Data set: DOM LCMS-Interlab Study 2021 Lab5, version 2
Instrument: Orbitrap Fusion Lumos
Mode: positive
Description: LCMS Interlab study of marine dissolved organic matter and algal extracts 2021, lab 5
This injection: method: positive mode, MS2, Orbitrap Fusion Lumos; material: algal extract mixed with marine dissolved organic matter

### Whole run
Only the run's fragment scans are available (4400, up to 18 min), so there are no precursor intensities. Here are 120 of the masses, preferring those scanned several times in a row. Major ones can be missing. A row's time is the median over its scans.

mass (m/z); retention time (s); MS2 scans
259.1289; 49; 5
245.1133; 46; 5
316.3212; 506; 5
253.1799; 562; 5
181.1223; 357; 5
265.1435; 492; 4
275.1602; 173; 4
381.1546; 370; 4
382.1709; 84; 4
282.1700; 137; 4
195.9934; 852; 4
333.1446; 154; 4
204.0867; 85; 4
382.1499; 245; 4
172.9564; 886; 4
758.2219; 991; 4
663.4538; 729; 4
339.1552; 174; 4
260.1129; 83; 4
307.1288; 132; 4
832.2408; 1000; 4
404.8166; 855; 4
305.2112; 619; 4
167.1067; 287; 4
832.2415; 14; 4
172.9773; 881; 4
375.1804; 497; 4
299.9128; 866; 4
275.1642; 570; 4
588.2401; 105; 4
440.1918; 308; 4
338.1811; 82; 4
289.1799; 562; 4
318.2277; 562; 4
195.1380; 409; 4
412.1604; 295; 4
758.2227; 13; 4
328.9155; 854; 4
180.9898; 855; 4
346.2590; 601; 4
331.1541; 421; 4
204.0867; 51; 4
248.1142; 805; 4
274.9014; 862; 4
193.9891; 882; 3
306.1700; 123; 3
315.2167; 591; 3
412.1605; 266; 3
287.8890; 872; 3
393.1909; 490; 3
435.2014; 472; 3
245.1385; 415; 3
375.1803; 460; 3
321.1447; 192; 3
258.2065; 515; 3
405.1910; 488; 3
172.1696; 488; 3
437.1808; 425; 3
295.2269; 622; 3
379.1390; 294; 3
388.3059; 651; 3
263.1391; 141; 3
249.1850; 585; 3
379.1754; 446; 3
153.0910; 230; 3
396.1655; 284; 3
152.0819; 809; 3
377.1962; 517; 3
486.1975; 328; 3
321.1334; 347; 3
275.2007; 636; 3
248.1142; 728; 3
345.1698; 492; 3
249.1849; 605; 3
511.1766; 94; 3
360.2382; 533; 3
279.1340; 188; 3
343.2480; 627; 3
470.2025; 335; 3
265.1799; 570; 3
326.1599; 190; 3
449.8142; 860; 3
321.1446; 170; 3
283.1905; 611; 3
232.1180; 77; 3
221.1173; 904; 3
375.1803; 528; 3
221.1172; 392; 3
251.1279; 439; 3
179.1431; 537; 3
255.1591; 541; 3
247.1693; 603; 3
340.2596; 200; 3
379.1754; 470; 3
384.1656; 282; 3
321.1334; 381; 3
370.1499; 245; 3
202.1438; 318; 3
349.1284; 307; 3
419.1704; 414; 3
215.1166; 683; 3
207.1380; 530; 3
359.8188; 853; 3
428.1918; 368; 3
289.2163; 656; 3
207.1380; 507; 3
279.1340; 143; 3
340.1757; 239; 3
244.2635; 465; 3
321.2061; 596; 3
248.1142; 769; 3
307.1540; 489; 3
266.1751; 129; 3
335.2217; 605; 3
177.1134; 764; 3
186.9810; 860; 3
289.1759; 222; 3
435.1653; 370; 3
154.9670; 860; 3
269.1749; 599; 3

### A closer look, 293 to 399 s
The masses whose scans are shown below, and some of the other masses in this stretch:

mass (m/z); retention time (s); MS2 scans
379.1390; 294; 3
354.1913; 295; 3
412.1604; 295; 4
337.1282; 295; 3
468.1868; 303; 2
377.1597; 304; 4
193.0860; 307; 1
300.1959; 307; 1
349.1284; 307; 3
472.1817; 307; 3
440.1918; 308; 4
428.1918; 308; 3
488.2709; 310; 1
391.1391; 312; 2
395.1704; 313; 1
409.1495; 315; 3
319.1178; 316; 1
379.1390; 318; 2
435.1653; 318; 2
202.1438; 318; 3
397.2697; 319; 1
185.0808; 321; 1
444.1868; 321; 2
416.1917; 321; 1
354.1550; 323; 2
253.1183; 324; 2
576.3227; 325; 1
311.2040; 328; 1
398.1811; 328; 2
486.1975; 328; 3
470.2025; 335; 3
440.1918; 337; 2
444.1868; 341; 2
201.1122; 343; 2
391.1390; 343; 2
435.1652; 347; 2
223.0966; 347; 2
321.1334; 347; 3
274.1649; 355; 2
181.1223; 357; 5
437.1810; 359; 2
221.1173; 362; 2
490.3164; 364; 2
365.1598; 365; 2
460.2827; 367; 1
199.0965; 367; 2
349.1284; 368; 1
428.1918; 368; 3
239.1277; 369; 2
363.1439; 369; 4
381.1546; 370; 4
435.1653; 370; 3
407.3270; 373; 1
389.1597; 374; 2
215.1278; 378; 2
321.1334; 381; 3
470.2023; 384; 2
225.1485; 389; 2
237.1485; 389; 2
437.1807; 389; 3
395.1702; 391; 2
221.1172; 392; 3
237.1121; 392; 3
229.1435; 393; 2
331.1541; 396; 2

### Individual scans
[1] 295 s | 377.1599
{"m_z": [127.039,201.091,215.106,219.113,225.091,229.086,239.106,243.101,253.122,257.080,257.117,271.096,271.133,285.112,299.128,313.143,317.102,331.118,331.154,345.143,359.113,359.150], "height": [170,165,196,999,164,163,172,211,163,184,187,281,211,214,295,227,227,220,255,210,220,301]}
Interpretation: Ion formula C20H25O7+; adduct and structure open. A better scan would help confirm this. Estimated probability 0.97.
Peaks: m/z 127.039 C6H7O3+; m/z 201.091 C13H13O2+ loss of C7H12O5; m/z 215.106 C14H15O2+ loss of C6H10O5; m/z 225.091 C15H13O2+ loss of C5H12O5; m/z 229.086 C14H13O3+ loss of C6H12O4; m/z 239.106 C16H15O2+ loss of C4H10O5; m/z 243.101 C15H15O3+ loss of C5H10O4; m/z 253.122 C17H17O2+ loss of C3H8O5; m/z 257.080 C15H13O4+ loss of C5H12O3; m/z 257.117 C16H17O3+ loss of C4H8O4; m/z 271.096 C16H15O4+ loss of C4H10O3; m/z 271.133 C17H19O3+ loss of C3H6O4; m/z 285.112 C17H17O4+ loss of C3H8O3; m/z 299.128 C18H19O4+ loss of C2H6O3; m/z 313.143 C19H21O4+ loss of CH2O2 + H2O; m/z 317.102 C17H17O6+ loss of C3H8O; m/z 331.118 C18H19O6+ loss of C2H6O; m/z 331.154 C19H23O5+ loss of CH2O2

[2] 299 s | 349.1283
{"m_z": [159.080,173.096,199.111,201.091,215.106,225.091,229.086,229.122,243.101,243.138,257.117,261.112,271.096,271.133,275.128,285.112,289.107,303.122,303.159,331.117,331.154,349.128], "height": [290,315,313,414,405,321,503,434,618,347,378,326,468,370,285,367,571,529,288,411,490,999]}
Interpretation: Ion formula C18H21O7+; adduct and structure open. Estimated probability 1.00.
Peaks: m/z 159.080 C11H11O+ loss of C7H10O6; m/z 173.096 C12H13O+ loss of C6H8O6; m/z 199.111 C14H15O+ loss of C4H6O6; m/z 201.091 C13H13O2+ loss of C5H8O5; m/z 215.106 C14H15O2+ loss of C4H6O5; m/z 225.091 C15H13O2+ loss of C3H8O5; m/z 229.086 C14H13O3+ loss of C4H8O4; m/z 229.122 C15H17O2+ loss of C3H4O5; m/z 243.101 C15H15O3+ loss of C3H6O4; m/z 243.138 C16H19O2+ loss of C2H2O5; m/z 257.117 C16H17O3+ loss of C2H4O4; m/z 261.112 C15H17O4+ loss of C3H4O3; m/z 271.096 C16H15O4+ loss of C2H6O3; m/z 271.133 C17H19O3+ loss of CH2O4; m/z 275.128 C16H19O4+ loss of C2H2O3; m/z 285.112 C17H17O4+ loss of CH2O2 + H2O; m/z 289.107 C16H17O5+ loss of C2H4O2; m/z 303.122 C17H19O5+ loss of CH2O2; m/z 331.117 C18H19O6+ loss of H2O; m/z 349.128 C18H21O7+ (precursor)

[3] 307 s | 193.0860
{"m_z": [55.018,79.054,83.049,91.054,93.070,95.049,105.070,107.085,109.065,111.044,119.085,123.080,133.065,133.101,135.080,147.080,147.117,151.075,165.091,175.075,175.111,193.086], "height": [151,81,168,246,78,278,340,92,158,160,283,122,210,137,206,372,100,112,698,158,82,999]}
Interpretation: Ion formula C11H13O3+; adduct and structure open. Estimated probability 1.00.
Peaks: m/z 55.018 C3H3O+ loss of C8H10O2; m/z 79.054 C6H7+ loss of C5H6O3; m/z 83.049 C5H7O+ loss of C6H6O2; m/z 91.054 C7H7+ loss of C4H6O3; m/z 93.070 C7H9+ loss of C4H4O3; m/z 95.049 C6H7O+ loss of C5H6O2; m/z 105.070 C8H9+ loss of C3H4O3; m/z 107.085 C8H11+ loss of C3H2O3; m/z 109.065 C7H9O+ loss of C4H4O2; m/z 111.044 C6H7O2+ loss of C5H6O; m/z 119.085 C9H11+ loss of C2H2O3; m/z 123.080 C8H11O+ loss of C3H2O2; m/z 133.065 C9H9O+ loss of C2H4O2; m/z 135.080 C9H11O+ loss of C2H2O2; m/z 147.080 C10H11O+ loss of CH2O2; m/z 151.075 C9H11O2+ loss of C2H2O; m/z 165.091 C10H13O2+ loss of CO; m/z 175.075 C11H11O2+ loss of H2O; m/z 193.086 C11H13O3+ (precursor)

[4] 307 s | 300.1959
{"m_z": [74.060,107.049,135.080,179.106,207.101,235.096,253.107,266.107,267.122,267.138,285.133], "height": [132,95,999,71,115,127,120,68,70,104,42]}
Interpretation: C19H26NO2+; most likely C19H25NO2 as [M+H]+. No structure assigned. Estimated probability 0.95.
Peaks: m/z 74.060 C3H8NO+; m/z 107.049 C7H7O+ loss of C12H19NO; m/z 135.080 C9H11O+ loss of C10H15NO; m/z 179.106 C11H15O2+ loss of C8H11N

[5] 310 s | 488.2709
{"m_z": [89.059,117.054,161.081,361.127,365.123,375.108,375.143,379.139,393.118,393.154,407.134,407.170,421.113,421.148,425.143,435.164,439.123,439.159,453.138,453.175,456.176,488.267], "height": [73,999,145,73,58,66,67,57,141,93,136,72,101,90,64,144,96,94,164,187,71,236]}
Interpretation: C20H42NO12+; most likely C20H38O12 as [M+NH4]+. No structure assigned. Estimated probability 0.95.
Peaks: m/z 89.059 C4H9O2+; m/z 117.054 C5H9O3+; m/z 161.081 C7H13O4+; m/z 488.267 C20H42NO12+ (precursor)
Ranked candidates for C20H38O12 [M+NH4]+: COC(=O)COCCOCCOCCOCCOCCOCCOCCOCC(=O)OC (0.10); O=C(O)CCOCCOCCOCCOCCOCCOCCOCCOCCC(=O)O (0.06); not listed (0.84)

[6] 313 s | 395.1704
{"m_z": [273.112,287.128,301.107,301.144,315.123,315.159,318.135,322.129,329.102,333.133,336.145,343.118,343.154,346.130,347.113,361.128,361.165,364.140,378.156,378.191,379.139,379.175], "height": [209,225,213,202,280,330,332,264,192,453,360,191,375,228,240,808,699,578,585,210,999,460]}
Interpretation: Ion formula C20H27O8+; adduct and structure open. A better scan would help confirm this.

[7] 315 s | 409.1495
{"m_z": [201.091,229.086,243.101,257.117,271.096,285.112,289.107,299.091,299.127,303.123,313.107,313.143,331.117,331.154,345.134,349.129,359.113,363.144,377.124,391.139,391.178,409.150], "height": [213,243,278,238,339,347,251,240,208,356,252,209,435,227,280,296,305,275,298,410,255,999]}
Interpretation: C20H25O9+; most likely C20H24O9 as [M+H]+. No structure assigned. Estimated probability 0.96.
Peaks: m/z 201.091 C13H13O2+; m/z 229.086 C14H13O3+ loss of C6H12O6; m/z 243.101 C15H15O3+ loss of C5H10O6; m/z 257.117 C16H17O3+ loss of C4H8O6; m/z 271.096 C16H15O4+ loss of C4H10O5; m/z 285.112 C17H17O4+ loss of C3H8O5; m/z 289.107 C16H17O5+ loss of C4H8O4; m/z 299.091 C17H15O5+; m/z 299.127 C18H19O4+ loss of C2H6O5; m/z 303.123 C17H19O5+ loss of C3H6O4; m/z 313.107 C18H17O5+; m/z 313.143 C19H21O4+ loss of CH4O5; m/z 331.117 C18H19O6+ loss of C2H6O3; m/z 331.154 C19H23O5+ loss of CH2O4; m/z 345.134 C19H21O6+ loss of CH2O2 + H2O; m/z 359.113 C19H19O7+; m/z 363.144 C19H23O7+ loss of CH2O2; m/z 409.150 C20H25O9+ (precursor)

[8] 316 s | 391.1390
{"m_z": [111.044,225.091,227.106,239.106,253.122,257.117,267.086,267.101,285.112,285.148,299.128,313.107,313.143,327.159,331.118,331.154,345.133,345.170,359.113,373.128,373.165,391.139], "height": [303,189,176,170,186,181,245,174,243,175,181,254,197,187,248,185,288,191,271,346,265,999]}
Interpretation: Appears at about the same time as scan 7, and the two masses fit one molecule, C20H24O9, as [M+H]+ there and [M+H-H2O]+ here. So this ion is probably C20H23O8+.
Peaks: m/z 111.044 C6H7O2+; m/z 225.091 C15H13O2+ loss of C5H10O6; m/z 227.106 C15H15O2+ loss of C5H8O6; m/z 239.106 C16H15O2+ loss of C4H8O6; m/z 253.122 C17H17O2+ loss of C3H6O6; m/z 257.117 C16H17O3+ loss of C4H6O5; m/z 267.086 C13H15O6+ loss of C7H8O2; m/z 267.101 C17H15O3+ loss of C3H8O5; m/z 285.112 C17H17O4+ loss of C3H6O4; m/z 285.148 C18H21O3+ loss of C2H2O5; m/z 299.128 C18H19O4+ loss of C2H4O4; m/z 313.107 C18H17O5+ loss of C2H6O3; m/z 313.143 C19H21O4+ loss of CH2O4; m/z 331.118 C18H19O6+ loss of C2H4O2; m/z 345.133 C19H21O6+ loss of CH2O2; m/z 373.128 C20H21O7+ loss of H2O; m/z 391.139 C20H23O8+ (precursor)

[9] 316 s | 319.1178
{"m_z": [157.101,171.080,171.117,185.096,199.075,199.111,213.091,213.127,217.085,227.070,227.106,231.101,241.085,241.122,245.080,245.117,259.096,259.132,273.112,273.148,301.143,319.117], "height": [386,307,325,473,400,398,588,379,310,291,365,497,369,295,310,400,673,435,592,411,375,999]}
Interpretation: Ion formula C17H19O6+; adduct and structure open. Estimated probability 1.00.
Peaks: m/z 157.101 C12H13+ loss of C5H6O6; m/z 171.080 C12H11O+ loss of C5H8O5; m/z 171.117 C13H15+ loss of C4H4O6; m/z 185.096 C13H13O+ loss of C4H6O5; m/z 199.075 C13H11O2+ loss of C4H8O4; m/z 199.111 C14H15O+ loss of C3H4O5; m/z 213.091 C14H13O2+ loss of C3H6O4; m/z 213.127 C15H17O+ loss of C2H2O5; m/z 217.085 C13H13O3+ loss of C4H6O3; m/z 227.070 C14H11O3+ loss of C3H8O3; m/z 227.106 C15H15O2+ loss of C2H4O4; m/z 231.101 C14H15O3+ loss of C3H4O3; m/z 241.085 C15H13O3+ loss of C2H6O3; m/z 241.122 C16H17O2+ loss of CH2O4; m/z 245.080 C14H13O4+ loss of C3H6O2; m/z 245.117 C15H17O3+ loss of C2H2O3; m/z 259.096 C15H15O4+ loss of C2H4O2; m/z 273.112 C16H17O4+ loss of CH2O2; m/z 319.117 C17H19O6+ (precursor)

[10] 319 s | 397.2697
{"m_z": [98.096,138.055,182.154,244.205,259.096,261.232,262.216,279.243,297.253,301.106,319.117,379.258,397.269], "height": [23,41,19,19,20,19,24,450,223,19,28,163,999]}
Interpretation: Best ion formula, uncertain: C21H37N2O5+. Estimated probability 0.57.
Peaks: m/z 98.096 C6H12N+; m/z 138.055 C7H8NO2+; m/z 182.154 C11H20NO+; m/z 244.205 C17H26N+ loss of C4H11NO5; m/z 261.232 C17H29N2+ loss of C4H8O5; m/z 262.216 C17H28NO+ loss of C4H9NO4; m/z 279.243 C17H31N2O+ loss of C4H6O4; m/z 297.253 C17H33N2O2+ loss of C4H4O3; m/z 379.258 C21H35N2O4+ loss of H2O; m/z 397.269 C21H37N2O5+ (precursor)

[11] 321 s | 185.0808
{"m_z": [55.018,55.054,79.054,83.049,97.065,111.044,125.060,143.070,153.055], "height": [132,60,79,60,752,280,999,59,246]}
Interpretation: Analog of 2,6-Dimethoxy-4-methylphenol (COc1cc(C)cc(OC)c1O); mass difference +15.9949, +O. 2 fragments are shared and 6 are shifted. Likely C9H12O4, observed as [M+H]+. The formula is firmer than the structure.
Peaks: m/z 55.018 C3H3O+ loss of C6H10O3; m/z 79.054 C6H7+ loss of C3H6O4; m/z 83.049 C5H7O+ loss of C4H6O3; m/z 97.065 C6H9O+ loss of C3H4O3; m/z 111.044 C6H7O2+ loss of C3H6O2; m/z 125.060 C7H9O2+ loss of C2H4O2; m/z 153.055 C8H9O3+ loss of CH4O

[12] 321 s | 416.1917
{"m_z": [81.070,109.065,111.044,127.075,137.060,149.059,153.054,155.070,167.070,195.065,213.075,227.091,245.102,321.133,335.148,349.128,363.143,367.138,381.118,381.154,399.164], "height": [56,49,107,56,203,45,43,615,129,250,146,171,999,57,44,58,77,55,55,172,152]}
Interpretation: C19H30NO9+; most likely C19H26O9 as [M+NH4]+. No structure assigned. Estimated probability 0.99.
Peaks: m/z 81.070 C6H9+; m/z 109.065 C7H9O+; m/z 111.044 C6H7O2+; m/z 127.075 C7H11O2+; m/z 137.060 C8H9O2+; m/z 149.059 C9H9O2+; m/z 153.054 C8H9O3+; m/z 155.070 C8H11O3+; m/z 167.070 C9H11O3+; m/z 195.065 C10H11O4+; m/z 213.075 C10H13O5+; m/z 227.091 C11H15O5+ loss of C8H15NO4; m/z 245.102 C11H17O6+ loss of C8H13NO3; m/z 321.133 C17H21O6+; m/z 335.148 C18H23O6+; m/z 349.128 C18H21O7+; m/z 363.143 C19H23O7+ loss of 2 H2O + NH3; m/z 367.138 C18H23O8+; m/z 381.154 C19H25O8+ loss of H2O + NH3; m/z 399.164 C19H27O9+ loss of NH3

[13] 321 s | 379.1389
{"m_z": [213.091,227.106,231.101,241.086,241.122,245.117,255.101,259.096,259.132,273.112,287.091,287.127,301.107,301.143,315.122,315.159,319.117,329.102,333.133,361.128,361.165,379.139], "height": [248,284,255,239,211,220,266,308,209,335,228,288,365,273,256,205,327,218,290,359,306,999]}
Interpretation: Ion formula C19H23O8+; adduct and structure open. Estimated probability 1.00.
Peaks: m/z 213.091 C14H13O2+ loss of C5H10O6; m/z 227.106 C15H15O2+ loss of C4H8O6; m/z 231.101 C14H15O3+ loss of C5H8O5; m/z 241.086 C15H13O3+ loss of C4H10O5; m/z 241.122 C16H17O2+ loss of C3H6O6; m/z 245.117 C15H17O3+ loss of C4H6O5; m/z 255.101 C16H15O3+ loss of C3H8O5; m/z 259.096 C15H15O4+ loss of C4H8O4; m/z 259.132 C16H19O3+ loss of C3H4O5; m/z 273.112 C16H17O4+ loss of C3H6O4; m/z 287.091 C16H15O5+ loss of C3H8O3; m/z 287.127 C17H19O4+ loss of C2H4O4; m/z 301.107 C17H17O5+ loss of C2H6O3; m/z 301.143 C18H21O4+ loss of CH2O4; m/z 315.122 C18H19O5+ loss of CH2O2 + H2O; m/z 319.117 C17H19O6+ loss of C2H4O2; m/z 329.102 C18H17O6+; m/z 333.133 C18H21O6+ loss of CH2O2; m/z 361.128 C19H21O7+ loss of H2O; m/z 379.139 C19H23O8+ (precursor)

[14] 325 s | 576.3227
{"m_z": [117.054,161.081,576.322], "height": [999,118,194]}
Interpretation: C24H50NO14+; most likely C24H46O14 as [M+NH4]+. No structure assigned. Estimated probability 0.93.
Peaks: m/z 117.054 C5H9O3+; m/z 161.081 C7H13O4+; m/z 576.322 C24H50NO14+ (precursor)
Ranked candidates for C24H46O14 [M+NH4]+: O=C(O)CCOCCOCCOCCOCCOCCOCCOCCOCCOCCOCCC(=O)O (0.24); COC(=O)COCCOCCOCCOCCOCCOCCOCCOCCOCCOCC(=O)OC (0.22); not listed (0.54)

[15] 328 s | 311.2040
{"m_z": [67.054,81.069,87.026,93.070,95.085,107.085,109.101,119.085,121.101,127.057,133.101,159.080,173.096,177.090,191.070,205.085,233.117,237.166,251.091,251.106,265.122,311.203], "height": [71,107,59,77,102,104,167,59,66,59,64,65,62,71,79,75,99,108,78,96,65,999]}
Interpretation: Formula candidates: C18H31O2S+ 0.41. Small ions: 133.101 C10H13+, 121.101 C9H13+, 119.085 C9H11+, 109.101 C8H13+, 107.085 C8H11+, 95.085 C7H11+, 93.070 C7H9+, 81.069 C6H9+, 67.054 C5H7+.

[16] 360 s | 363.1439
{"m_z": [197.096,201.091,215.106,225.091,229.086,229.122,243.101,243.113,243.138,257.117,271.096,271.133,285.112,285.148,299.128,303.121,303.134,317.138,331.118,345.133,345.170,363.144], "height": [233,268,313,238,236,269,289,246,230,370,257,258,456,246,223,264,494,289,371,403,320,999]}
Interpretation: C19H23O7+; most likely C19H22O7 as [M+H]+. No structure assigned. Estimated probability 0.83.
Peaks: m/z 197.096 C14H13O+ loss of C5H10O6; m/z 201.091 C13H13O2+ loss of C6H10O5; m/z 215.106 C14H15O2+ loss of C5H8O5; m/z 225.091 C15H13O2+ loss of C4H10O5; m/z 229.086 C14H13O3+ loss of C5H10O4; m/z 229.122 C15H17O2+ loss of C4H6O5; m/z 243.101 C15H15O3+ loss of C4H8O4; m/z 243.138 C16H19O2+ loss of C3H4O5; m/z 257.117 C16H17O3+ loss of C3H6O4; m/z 271.096 C16H15O4+ loss of C3H8O3; m/z 271.133 C17H19O3+ loss of C2H4O4; m/z 285.112 C17H17O4+ loss of C2H6O3; m/z 285.148 C18H21O3+ loss of CH2O4; m/z 299.128 C18H19O4+ loss of CH2O2 + H2O; m/z 317.138 C18H21O5+ loss of CH2O2; m/z 331.118 C18H19O6+ loss of CH4O; m/z 345.133 C19H21O6+ loss of H2O; m/z 363.144 C19H23O7+ (precursor)
Ranked candidates for C19H22O7 [M+H]+: COC(=O)CC1OC(=O)C=C2C3(C)CCCC4(C)C(=O)OC(C43)C3OC213 (0.10); Nagilactone C, CC(C)c1oc(=O)cc2c1C(O)C1OC(=O)C3(C)C(O)C4OC4C2(C)C13 (0.10); CC1C(=O)OC2CC34C5OC(=O)C3(OC3OC(=O)C(C)C34C(C)C5C)C21 (0.07); not listed (0.73)

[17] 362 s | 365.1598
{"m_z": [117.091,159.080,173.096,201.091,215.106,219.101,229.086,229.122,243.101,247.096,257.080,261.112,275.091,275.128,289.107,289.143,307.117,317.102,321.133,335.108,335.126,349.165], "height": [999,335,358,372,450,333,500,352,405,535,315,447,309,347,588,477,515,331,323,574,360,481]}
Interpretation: C19H25O7+; most likely C19H24O7 as [M+H]+. No structure assigned. Estimated probability 0.86.
Peaks: m/z 117.091 C6H13O2+; m/z 159.080 C11H11O+; m/z 173.096 C12H13O+ loss of C7H12O6; m/z 201.091 C13H13O2+ loss of C6H12O5; m/z 215.106 C14H15O2+ loss of C5H10O5; m/z 219.101 C13H15O3+ loss of C6H10O4; m/z 229.086 C14H13O3+ loss of C5H12O4; m/z 229.122 C15H17O2+ loss of C4H8O5; m/z 243.101 C15H15O3+ loss of C4H10O4; m/z 247.096 C14H15O4+ loss of C5H10O3; m/z 261.112 C15H17O4+ loss of C4H8O3; m/z 275.091 C15H15O5+ loss of C4H10O2; m/z 275.128 C16H19O4+ loss of C3H6O3; m/z 289.107 C16H17O5+ loss of C3H8O2; m/z 289.143 C17H21O4+ loss of C2H4O3; m/z 307.117 C16H19O6+ loss of C3H6O; m/z 317.102 C17H17O6+; m/z 321.133 C17H21O6+ loss of C2H4O

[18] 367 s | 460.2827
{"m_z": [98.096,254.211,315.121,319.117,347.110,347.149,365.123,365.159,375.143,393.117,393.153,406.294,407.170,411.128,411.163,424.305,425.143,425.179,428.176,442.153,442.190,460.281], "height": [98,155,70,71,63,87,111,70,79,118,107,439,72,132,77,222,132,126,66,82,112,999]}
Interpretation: Precursor loses HCl to 424.305. Small ions: 98.096 C6H12N+.

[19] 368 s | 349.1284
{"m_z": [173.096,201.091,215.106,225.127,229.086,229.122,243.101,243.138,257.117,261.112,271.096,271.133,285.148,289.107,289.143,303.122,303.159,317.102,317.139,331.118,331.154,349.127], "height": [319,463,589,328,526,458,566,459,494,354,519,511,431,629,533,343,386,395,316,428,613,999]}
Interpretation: Best ion formula, uncertain: C18H21O7+. Estimated probability 0.75.
Peaks: m/z 173.096 C12H13O+ loss of C6H8O6; m/z 201.091 C13H13O2+ loss of C5H8O5; m/z 215.106 C14H15O2+ loss of C4H6O5; m/z 225.127 C16H17O+ loss of C2H4O6; m/z 229.086 C14H13O3+ loss of C4H8O4; m/z 229.122 C15H17O2+ loss of C3H4O5; m/z 243.101 C15H15O3+ loss of C3H6O4; m/z 243.138 C16H19O2+ loss of C2H2O5; m/z 257.117 C16H17O3+ loss of C2H4O4; m/z 261.112 C15H17O4+ loss of C3H4O3; m/z 271.096 C16H15O4+ loss of C2H6O3; m/z 271.133 C17H19O3+ loss of CH2O4; m/z 289.107 C16H17O5+ loss of C2H4O2; m/z 303.122 C17H19O5+ loss of CH2O2; m/z 317.102 C17H17O6+ loss of CH4O; m/z 331.118 C18H19O6+ loss of H2O; m/z 349.127 C18H21O7+ (precursor)

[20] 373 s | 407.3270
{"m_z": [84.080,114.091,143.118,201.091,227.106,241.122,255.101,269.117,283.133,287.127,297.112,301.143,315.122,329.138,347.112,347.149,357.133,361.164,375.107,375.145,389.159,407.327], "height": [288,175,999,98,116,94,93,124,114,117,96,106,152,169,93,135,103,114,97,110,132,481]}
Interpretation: Best ion formula, uncertain: C24H43N2O3+. This spectrum alone may not be enough to confirm it.

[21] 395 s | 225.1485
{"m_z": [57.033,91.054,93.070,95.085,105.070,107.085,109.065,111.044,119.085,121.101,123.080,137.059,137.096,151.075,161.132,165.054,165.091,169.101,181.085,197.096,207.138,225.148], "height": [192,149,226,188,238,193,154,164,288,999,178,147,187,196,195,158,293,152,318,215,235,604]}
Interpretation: Ion formula C13H21O3+; adduct and structure open. Estimated probability 1.00.
Peaks: m/z 57.033 C3H5O+ loss of C10H16O2; m/z 91.054 C7H7+ loss of C6H14O3; m/z 93.070 C7H9+ loss of C6H12O3; m/z 95.085 C7H11+ loss of C6H10O3; m/z 105.070 C8H9+ loss of C5H12O3; m/z 107.085 C8H11+ loss of C5H10O3; m/z 109.065 C7H9O+ loss of C6H12O2; m/z 111.044 C6H7O2+ loss of C7H14O; m/z 119.085 C9H11+ loss of C4H10O3; m/z 121.101 C9H13+ loss of C4H8O3; m/z 123.080 C8H11O+ loss of C5H10O2; m/z 137.059 C8H9O2+ loss of C5H12O; m/z 137.096 C9H13O+ loss of C4H8O2; m/z 151.075 C9H11O2+ loss of C4H10O; m/z 161.132 C12H17+ loss of CH2O2 + H2O; m/z 165.091 C10H13O2+ loss of C3H8O; m/z 181.085 C10H13O3+ loss of C3H8; m/z 207.138 C13H19O2+ loss of H2O; m/z 225.148 C13H21O3+ (precursor)

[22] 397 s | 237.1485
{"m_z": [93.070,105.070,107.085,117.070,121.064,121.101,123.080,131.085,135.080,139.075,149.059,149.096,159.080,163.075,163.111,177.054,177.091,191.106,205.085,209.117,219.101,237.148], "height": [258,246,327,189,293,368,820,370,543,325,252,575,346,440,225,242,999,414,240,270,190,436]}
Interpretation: Ion formula C14H21O3+; adduct and structure open. Estimated probability 1.00.
Peaks: m/z 93.070 C7H9+ loss of C7H12O3; m/z 105.070 C8H9+ loss of C6H12O3; m/z 107.085 C8H11+ loss of C6H10O3; m/z 117.070 C9H9+ loss of C5H12O3; m/z 121.064 C8H9O+ loss of C6H12O2; m/z 121.101 C9H13+ loss of C5H8O3; m/z 123.080 C8H11O+ loss of C6H10O2; m/z 131.085 C10H11+ loss of C4H10O3; m/z 135.080 C9H11O+ loss of C5H10O2; m/z 139.075 C8H11O2+ loss of C6H10O; m/z 149.059 C9H9O2+ loss of C5H12O; m/z 149.096 C10H13O+ loss of C4H8O2; m/z 159.080 C11H11O+; m/z 163.075 C10H11O2+ loss of C4H10O; m/z 163.111 C11H15O+ loss of C3H6O2; m/z 177.091 C11H13O2+ loss of C3H8O; m/z 191.106 C12H15O2+ loss of C2H6O; m/z 209.117 C12H17O3+ loss of C2H4; m/z 237.148 C14H21O3+ (precursor)

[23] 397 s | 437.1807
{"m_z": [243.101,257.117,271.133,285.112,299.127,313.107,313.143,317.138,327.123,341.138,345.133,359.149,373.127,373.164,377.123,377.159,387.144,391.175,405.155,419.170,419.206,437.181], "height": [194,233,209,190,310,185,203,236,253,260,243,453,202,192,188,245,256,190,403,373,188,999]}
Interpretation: C22H29O9+; most likely C22H28O9 as [M+H]+. No structure assigned. Estimated probability 0.88.
Peaks: m/z 243.101 C15H15O3+ loss of C7H14O6; m/z 257.117 C16H17O3+ loss of C6H12O6; m/z 271.133 C17H19O3+ loss of C5H10O6; m/z 285.112 C17H17O4+ loss of C5H12O5; m/z 299.127 C18H19O4+ loss of C4H10O5; m/z 313.143 C19H21O4+ loss of C3H8O5; m/z 317.138 C18H21O5+ loss of C4H8O4; m/z 327.123 C19H19O5+; m/z 341.138 C20H21O5+; m/z 345.133 C19H21O6+ loss of C3H8O3; m/z 359.149 C20H23O6+ loss of C2H6O3; m/z 373.127 C20H21O7+; m/z 373.164 C21H25O6+ loss of CH2O2 + H2O; m/z 377.123 C19H21O8+ loss of C3H8O; m/z 377.159 C20H25O7+ loss of C2H4O2; m/z 387.144 C21H23O7+; m/z 391.175 C21H27O7+ loss of CH2O2; m/z 405.155 C21H25O8+ loss of CH4O; m/z 419.170 C22H27O8+ loss of H2O; m/z 437.181 C22H29O9+ (precursor)

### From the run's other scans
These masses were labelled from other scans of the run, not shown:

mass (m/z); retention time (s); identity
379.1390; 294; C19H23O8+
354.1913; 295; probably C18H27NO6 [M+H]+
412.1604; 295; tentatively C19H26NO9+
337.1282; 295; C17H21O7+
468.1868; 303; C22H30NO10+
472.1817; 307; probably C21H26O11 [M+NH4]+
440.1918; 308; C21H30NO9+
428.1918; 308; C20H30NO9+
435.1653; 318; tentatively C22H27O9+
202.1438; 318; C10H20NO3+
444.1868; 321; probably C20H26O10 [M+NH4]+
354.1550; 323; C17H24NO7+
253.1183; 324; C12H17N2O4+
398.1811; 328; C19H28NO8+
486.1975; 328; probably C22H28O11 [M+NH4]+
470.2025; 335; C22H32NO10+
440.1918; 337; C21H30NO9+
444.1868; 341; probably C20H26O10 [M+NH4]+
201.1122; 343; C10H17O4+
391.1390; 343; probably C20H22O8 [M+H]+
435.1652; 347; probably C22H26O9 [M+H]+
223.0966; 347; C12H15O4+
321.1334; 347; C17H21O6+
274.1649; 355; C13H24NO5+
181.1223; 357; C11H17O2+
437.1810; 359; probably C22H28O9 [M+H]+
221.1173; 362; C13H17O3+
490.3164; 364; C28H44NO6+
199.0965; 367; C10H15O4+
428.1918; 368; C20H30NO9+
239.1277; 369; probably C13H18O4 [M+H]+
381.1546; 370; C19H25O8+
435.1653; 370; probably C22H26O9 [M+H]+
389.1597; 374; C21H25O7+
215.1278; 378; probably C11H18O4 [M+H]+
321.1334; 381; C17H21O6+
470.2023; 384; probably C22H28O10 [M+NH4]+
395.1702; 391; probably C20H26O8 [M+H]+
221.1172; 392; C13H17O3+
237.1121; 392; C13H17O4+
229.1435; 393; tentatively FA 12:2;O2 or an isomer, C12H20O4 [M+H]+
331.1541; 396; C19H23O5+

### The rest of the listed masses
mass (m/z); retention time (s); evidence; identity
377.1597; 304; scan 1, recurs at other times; probably C20H25O7+ (perhaps background, or a peak's tail)
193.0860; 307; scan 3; C11H13O3+
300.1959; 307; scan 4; probably C19H25NO2 [M+H]+
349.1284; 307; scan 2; C18H21O7+
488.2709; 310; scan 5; probably C20H38O12 [M+NH4]+
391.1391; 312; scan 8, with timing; probably [M+H-H2O]+ of the molecule that gives 409.1495 (C20H24O9)
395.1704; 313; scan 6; probably C20H27O8+
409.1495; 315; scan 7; probably C20H24O9 [M+H]+
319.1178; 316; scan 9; C17H19O6+
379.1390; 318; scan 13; C19H23O8+
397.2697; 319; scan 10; tentatively C21H37N2O5+
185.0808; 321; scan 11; probably C9H12O4 [M+H]+
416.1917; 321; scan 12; probably C19H26O9 [M+NH4]+
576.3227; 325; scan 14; probably C24H46O14 [M+NH4]+
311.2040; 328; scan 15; not assigned
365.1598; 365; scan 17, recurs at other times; probably C19H24O7 [M+H]+ (perhaps background, or a peak's tail)
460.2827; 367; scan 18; not assigned
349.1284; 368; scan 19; tentatively C18H21O7+
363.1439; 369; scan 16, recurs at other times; probably C19H22O7 [M+H]+ (perhaps background, or a peak's tail)
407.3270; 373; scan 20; tentatively C24H43N2O3+
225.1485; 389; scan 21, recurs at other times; C13H21O3+ (perhaps background, or a peak's tail)
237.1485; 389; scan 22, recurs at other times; C14H21O3+ (perhaps background, or a peak's tail)
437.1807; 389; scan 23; probably C22H28O9 [M+H]+

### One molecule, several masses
- At 315 s, 2 masses probably come from one molecule, C20H24O9: 409.1495 [M+H]+ and 391.1391 [M+H-H2O]+.